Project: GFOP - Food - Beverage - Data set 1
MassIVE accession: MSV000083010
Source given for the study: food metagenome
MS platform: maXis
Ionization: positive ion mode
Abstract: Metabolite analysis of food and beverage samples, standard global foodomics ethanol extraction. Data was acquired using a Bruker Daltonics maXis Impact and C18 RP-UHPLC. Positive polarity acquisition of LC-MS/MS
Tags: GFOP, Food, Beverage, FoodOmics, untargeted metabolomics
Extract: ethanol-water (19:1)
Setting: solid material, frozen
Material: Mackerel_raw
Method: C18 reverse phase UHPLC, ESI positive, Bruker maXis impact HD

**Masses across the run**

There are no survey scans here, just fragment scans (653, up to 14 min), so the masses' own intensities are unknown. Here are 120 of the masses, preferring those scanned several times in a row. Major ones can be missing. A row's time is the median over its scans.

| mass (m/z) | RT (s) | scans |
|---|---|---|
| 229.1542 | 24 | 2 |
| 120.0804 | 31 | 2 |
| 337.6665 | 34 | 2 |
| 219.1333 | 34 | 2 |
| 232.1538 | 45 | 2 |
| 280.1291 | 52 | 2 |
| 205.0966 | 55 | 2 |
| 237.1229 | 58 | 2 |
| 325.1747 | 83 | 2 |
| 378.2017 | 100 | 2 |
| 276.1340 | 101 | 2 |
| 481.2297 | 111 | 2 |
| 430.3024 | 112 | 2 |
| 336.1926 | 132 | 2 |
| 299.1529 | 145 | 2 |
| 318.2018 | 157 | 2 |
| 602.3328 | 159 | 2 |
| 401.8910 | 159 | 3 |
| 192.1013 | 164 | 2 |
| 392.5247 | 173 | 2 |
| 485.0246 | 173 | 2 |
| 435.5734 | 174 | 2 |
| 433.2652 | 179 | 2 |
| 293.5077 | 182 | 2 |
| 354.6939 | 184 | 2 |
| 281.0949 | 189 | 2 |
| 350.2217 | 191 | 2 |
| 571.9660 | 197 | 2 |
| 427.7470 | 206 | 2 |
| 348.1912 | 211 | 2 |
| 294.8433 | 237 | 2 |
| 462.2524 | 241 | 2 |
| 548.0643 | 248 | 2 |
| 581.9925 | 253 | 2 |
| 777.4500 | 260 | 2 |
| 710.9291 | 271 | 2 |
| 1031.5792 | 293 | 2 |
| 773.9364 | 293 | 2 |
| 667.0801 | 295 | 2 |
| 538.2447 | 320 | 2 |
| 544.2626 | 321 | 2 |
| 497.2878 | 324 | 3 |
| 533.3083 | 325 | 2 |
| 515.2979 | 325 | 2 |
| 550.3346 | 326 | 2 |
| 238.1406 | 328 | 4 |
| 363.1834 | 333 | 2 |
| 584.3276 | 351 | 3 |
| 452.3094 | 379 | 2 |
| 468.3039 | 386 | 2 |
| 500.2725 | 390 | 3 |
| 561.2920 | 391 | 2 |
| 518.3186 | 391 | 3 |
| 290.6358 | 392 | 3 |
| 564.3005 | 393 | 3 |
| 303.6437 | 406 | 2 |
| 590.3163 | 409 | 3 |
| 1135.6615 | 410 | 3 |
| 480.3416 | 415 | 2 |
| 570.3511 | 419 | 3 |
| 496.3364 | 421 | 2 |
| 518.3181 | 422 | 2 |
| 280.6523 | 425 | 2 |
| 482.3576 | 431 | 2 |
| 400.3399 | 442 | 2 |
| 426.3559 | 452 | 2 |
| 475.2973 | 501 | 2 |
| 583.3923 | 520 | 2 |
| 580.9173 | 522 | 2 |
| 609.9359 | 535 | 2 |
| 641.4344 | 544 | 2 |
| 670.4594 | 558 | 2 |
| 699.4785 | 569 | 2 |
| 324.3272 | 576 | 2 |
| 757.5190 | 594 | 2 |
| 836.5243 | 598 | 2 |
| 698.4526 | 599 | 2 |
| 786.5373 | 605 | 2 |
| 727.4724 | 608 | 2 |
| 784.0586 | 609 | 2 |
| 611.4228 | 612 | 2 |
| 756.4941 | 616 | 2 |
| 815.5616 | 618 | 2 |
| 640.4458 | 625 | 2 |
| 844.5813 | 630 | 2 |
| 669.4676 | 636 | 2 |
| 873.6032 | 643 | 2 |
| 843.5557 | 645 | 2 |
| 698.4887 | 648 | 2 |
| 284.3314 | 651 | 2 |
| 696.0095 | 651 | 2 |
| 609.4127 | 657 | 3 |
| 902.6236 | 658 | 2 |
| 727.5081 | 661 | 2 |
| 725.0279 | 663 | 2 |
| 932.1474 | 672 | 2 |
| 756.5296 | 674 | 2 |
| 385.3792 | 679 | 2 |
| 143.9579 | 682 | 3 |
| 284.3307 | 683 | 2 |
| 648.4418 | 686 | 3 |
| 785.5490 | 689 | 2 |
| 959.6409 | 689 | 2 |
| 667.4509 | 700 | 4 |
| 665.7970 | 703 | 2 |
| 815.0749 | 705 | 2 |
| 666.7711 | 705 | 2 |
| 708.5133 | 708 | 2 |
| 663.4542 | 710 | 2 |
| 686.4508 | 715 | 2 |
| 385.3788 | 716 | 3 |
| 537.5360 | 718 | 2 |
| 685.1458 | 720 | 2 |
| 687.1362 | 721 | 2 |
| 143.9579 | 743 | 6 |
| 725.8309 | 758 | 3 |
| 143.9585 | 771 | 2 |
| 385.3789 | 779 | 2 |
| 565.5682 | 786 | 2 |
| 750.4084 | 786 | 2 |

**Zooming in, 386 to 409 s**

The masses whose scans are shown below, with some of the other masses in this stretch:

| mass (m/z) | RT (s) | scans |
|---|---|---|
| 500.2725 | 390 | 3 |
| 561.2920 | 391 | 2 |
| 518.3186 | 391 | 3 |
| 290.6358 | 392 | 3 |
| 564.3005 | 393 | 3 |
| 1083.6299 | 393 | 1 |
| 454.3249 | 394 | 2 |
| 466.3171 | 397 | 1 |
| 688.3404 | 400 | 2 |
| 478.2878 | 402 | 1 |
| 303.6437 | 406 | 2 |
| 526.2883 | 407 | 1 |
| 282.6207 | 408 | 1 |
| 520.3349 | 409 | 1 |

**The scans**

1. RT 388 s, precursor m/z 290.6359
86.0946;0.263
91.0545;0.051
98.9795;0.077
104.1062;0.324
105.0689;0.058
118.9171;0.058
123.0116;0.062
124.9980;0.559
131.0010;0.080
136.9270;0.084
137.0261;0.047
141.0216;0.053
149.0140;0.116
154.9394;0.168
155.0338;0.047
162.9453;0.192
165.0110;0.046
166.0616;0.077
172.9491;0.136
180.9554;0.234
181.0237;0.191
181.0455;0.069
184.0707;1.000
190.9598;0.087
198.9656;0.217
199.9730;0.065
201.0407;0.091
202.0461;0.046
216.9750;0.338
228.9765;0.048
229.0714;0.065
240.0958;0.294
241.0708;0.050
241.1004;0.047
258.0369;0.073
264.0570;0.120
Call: Low-mass fragments fit 86.0946 C5H12N+.

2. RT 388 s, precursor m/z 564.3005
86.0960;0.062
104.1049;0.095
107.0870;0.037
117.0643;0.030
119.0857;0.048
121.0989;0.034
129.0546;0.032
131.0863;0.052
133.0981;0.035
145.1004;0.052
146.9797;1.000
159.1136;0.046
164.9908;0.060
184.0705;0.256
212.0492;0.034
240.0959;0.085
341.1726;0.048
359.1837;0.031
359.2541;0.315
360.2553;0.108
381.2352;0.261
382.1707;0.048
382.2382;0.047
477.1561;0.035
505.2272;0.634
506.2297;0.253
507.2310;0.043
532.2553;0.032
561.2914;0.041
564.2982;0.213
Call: Losses from the precursor: C3H9N to 505.2272. Probably LPC 20:5, C28H48NO7P, as [M+Na]+. (p = 0.82)

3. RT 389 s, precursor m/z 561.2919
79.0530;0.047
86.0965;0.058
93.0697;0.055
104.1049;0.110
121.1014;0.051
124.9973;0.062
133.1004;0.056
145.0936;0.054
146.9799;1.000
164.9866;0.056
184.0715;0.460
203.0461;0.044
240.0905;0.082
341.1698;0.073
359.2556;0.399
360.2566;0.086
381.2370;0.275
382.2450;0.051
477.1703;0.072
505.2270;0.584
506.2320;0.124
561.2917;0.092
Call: Losses from the precursor: C4H8 to 505.2270. Ion formula probably C26H46N2O9P+. This ion alone may not settle the call. (p = 0.71)

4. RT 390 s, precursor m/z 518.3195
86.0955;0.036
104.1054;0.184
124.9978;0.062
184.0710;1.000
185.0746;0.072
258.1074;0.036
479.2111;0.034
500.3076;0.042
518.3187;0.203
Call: Assigned ions: 184.0710 C5H15NO4P+, 124.9978 C2H6O4P+, 104.1054 C5H14NO+. [M+H]+ of LPC 18:3, C26H48NO7P (rule-based lipid annotation).

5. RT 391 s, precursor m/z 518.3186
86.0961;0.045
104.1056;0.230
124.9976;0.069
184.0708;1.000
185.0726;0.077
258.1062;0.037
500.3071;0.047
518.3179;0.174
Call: Peaks explained: 184.0708 C5H15NO4P+, 104.1056 C5H14NO+. Ion C26H49NO7P+, likely [M+H]+ of C26H48NO7P; structure open. (p = 0.89) Likely class: Glycerophospholipids.

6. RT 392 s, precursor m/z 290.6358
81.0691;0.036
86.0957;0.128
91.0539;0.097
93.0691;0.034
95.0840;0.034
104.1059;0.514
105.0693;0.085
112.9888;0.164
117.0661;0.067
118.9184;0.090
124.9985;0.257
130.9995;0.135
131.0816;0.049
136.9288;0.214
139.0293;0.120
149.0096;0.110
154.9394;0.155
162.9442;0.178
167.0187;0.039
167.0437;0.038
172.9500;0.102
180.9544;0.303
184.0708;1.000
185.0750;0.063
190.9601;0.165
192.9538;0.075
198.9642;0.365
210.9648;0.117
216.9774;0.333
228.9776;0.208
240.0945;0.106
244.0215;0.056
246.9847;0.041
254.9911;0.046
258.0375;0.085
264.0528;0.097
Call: Low-mass fragments fit 86.0957 C5H12N+.

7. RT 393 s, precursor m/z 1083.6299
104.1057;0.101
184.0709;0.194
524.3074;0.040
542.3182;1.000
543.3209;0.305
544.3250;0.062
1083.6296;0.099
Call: Appears at about the same time as scan 2, and together they fit one molecule, C28H48NO7P, as [M+Na]+ there and [2M+H]+ here. The ion is then C56H97N2O14P2+.

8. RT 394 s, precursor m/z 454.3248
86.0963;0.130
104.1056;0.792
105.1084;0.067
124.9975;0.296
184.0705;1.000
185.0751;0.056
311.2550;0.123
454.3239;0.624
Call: Assigned ions: 184.0705 C5H15NO4P+, 124.9975 C2H6O4P+, 104.1056 C5H14NO+, 86.0963 C5H12N+. Probably LPC O-14:0, C22H48NO6P, as [M+H]+. (p = 0.80)

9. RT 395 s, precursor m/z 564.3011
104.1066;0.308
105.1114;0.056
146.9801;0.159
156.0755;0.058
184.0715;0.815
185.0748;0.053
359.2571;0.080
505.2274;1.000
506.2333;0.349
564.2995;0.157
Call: Losses from the precursor: C3H9N to 505.2274. Fragment formulas: 505.2274 C25H39NaO7P+, 104.1066 C5H14NO+. Probably LPC 20:5, C28H48NO7P, as [M+Na]+. (p = 0.71)

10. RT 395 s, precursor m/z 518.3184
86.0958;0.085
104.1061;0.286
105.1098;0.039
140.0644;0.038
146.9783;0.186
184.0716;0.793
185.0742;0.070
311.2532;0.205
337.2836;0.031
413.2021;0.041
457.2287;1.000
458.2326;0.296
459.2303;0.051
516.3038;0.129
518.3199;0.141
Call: Assigned ions: 184.0716 C5H15NO4P+, 104.1061 C5H14NO+. Ion C26H49NO7P+, likely [M+H]+ of C26H48NO7P; structure open.

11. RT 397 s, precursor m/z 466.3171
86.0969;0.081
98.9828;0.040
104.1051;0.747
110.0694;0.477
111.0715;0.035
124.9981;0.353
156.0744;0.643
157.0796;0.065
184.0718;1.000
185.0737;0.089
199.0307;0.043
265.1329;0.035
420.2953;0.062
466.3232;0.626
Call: Low-mass fragments fit 104.1051 C5H14NO+, 86.0969 C5H12N+.

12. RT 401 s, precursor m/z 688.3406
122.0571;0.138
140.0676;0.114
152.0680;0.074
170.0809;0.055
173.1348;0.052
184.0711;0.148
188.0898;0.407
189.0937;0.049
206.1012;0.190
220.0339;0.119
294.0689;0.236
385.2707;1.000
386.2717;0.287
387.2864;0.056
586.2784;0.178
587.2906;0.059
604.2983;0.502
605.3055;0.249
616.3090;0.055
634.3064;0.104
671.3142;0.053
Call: Losses from the precursor: 3 H2O to 634.3064. Fragment formulas: 605.3055 C29H50O11P+, 604.2983 C32H47NO8P+, 188.0898 C8H14NO4+. Tentatively CCC=CCC=CCC=CCC=CCC=CCC=CCCC(=O)OC(CO)COP(=O)(O)OCCNCC1(O)OCC(O)C(O)C1O or a related isomer (C33H54NO12P, [M+H]+). (p = 0.51).
Possible structures for C33H54NO12P [M+H]+ (probability):
  CCC=CCC=CCC=CCC=CCC=CCC=CCCC(=O)OC(CO)COP(=O)(O)OCCNCC1(O)OCC(O)C(O)C1O: 37%
  CCC=CCC=CCC=CCC=CCC=CCC=CCCC(=O)OCC(O)COP(=O)(O)OCCNCC1(O)OCC(O)C(O)C1O: 33%
  none of these: 30%

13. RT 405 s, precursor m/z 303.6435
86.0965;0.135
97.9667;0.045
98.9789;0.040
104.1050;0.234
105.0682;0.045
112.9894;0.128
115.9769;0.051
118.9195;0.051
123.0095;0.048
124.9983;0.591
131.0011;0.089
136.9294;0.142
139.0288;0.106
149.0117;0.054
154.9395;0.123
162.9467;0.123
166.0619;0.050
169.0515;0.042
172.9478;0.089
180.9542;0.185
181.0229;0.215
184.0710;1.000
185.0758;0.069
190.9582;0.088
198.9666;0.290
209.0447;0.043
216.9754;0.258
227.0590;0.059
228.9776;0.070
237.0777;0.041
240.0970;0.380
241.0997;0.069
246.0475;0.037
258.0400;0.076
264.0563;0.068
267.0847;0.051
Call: Low-mass fragments fit 86.0965 C5H12N+.

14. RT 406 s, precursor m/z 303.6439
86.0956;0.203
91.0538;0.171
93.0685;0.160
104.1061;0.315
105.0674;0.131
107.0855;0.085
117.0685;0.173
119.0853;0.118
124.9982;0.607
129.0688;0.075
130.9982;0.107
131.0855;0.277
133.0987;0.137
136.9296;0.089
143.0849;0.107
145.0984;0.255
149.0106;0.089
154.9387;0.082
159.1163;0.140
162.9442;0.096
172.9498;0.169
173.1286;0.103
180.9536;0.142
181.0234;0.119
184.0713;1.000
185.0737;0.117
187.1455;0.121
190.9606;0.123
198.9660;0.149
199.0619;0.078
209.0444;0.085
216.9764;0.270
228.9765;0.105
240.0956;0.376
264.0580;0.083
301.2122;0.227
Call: Low-mass fragments fit 86.0956 C5H12N+.

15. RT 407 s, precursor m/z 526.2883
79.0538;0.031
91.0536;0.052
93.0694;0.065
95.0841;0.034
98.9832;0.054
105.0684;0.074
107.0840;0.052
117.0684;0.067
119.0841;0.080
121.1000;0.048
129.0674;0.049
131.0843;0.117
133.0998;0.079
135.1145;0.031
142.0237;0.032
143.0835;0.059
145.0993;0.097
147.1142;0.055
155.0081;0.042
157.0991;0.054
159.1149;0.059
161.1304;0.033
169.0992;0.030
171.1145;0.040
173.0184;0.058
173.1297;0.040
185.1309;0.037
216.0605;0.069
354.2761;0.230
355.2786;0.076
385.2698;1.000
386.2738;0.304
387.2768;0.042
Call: Assigned product ions: 145.0993 C11H13+, 133.0998 C10H13+, 131.0843 C10H11+, 119.0841 C9H11+. Lipid: LPE 22:6 (C27H44NO7P, [M+H]+).

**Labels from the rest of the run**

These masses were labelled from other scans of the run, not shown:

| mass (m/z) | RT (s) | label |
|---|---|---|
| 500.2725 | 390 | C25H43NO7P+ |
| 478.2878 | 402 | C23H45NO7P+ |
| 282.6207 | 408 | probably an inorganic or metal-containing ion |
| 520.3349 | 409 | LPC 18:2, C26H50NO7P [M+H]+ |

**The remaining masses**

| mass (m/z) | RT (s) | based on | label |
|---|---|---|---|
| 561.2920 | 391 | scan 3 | tentatively C26H46N2O9P+ |
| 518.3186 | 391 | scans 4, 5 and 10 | LPC 18:3, C26H48NO7P [M+H]+ |
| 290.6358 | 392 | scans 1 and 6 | not assigned |
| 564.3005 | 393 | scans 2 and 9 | likely LPC 20:5, C28H48NO7P [M+Na]+ |
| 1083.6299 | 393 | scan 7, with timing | probably [2M+H]+ of the molecule that gives 564.3005 (likely LPC 20:5) |
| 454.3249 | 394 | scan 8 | likely LPC O-14:0, C22H48NO6P [M+H]+ |
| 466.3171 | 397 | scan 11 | not assigned |
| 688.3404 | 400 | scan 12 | tentatively CCC=CCC=CCC=CCC=CCC=CCC=CCCC(=O)OC(CO)COP(=O)(O)OCCNCC1(O)OCC(O)C(O)C1O or an isomer, C33H54NO12P [M+H]+ |
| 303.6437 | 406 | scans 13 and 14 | not assigned |
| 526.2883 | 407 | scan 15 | LPE 22:6, C27H44NO7P [M+H]+ |

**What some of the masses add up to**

- At 393 s, 2 masses probably come from one molecule, likely LPC 20:5 (C28H48NO7P): 564.3005 [M+Na]+ and 1083.6299 [2M+H]+.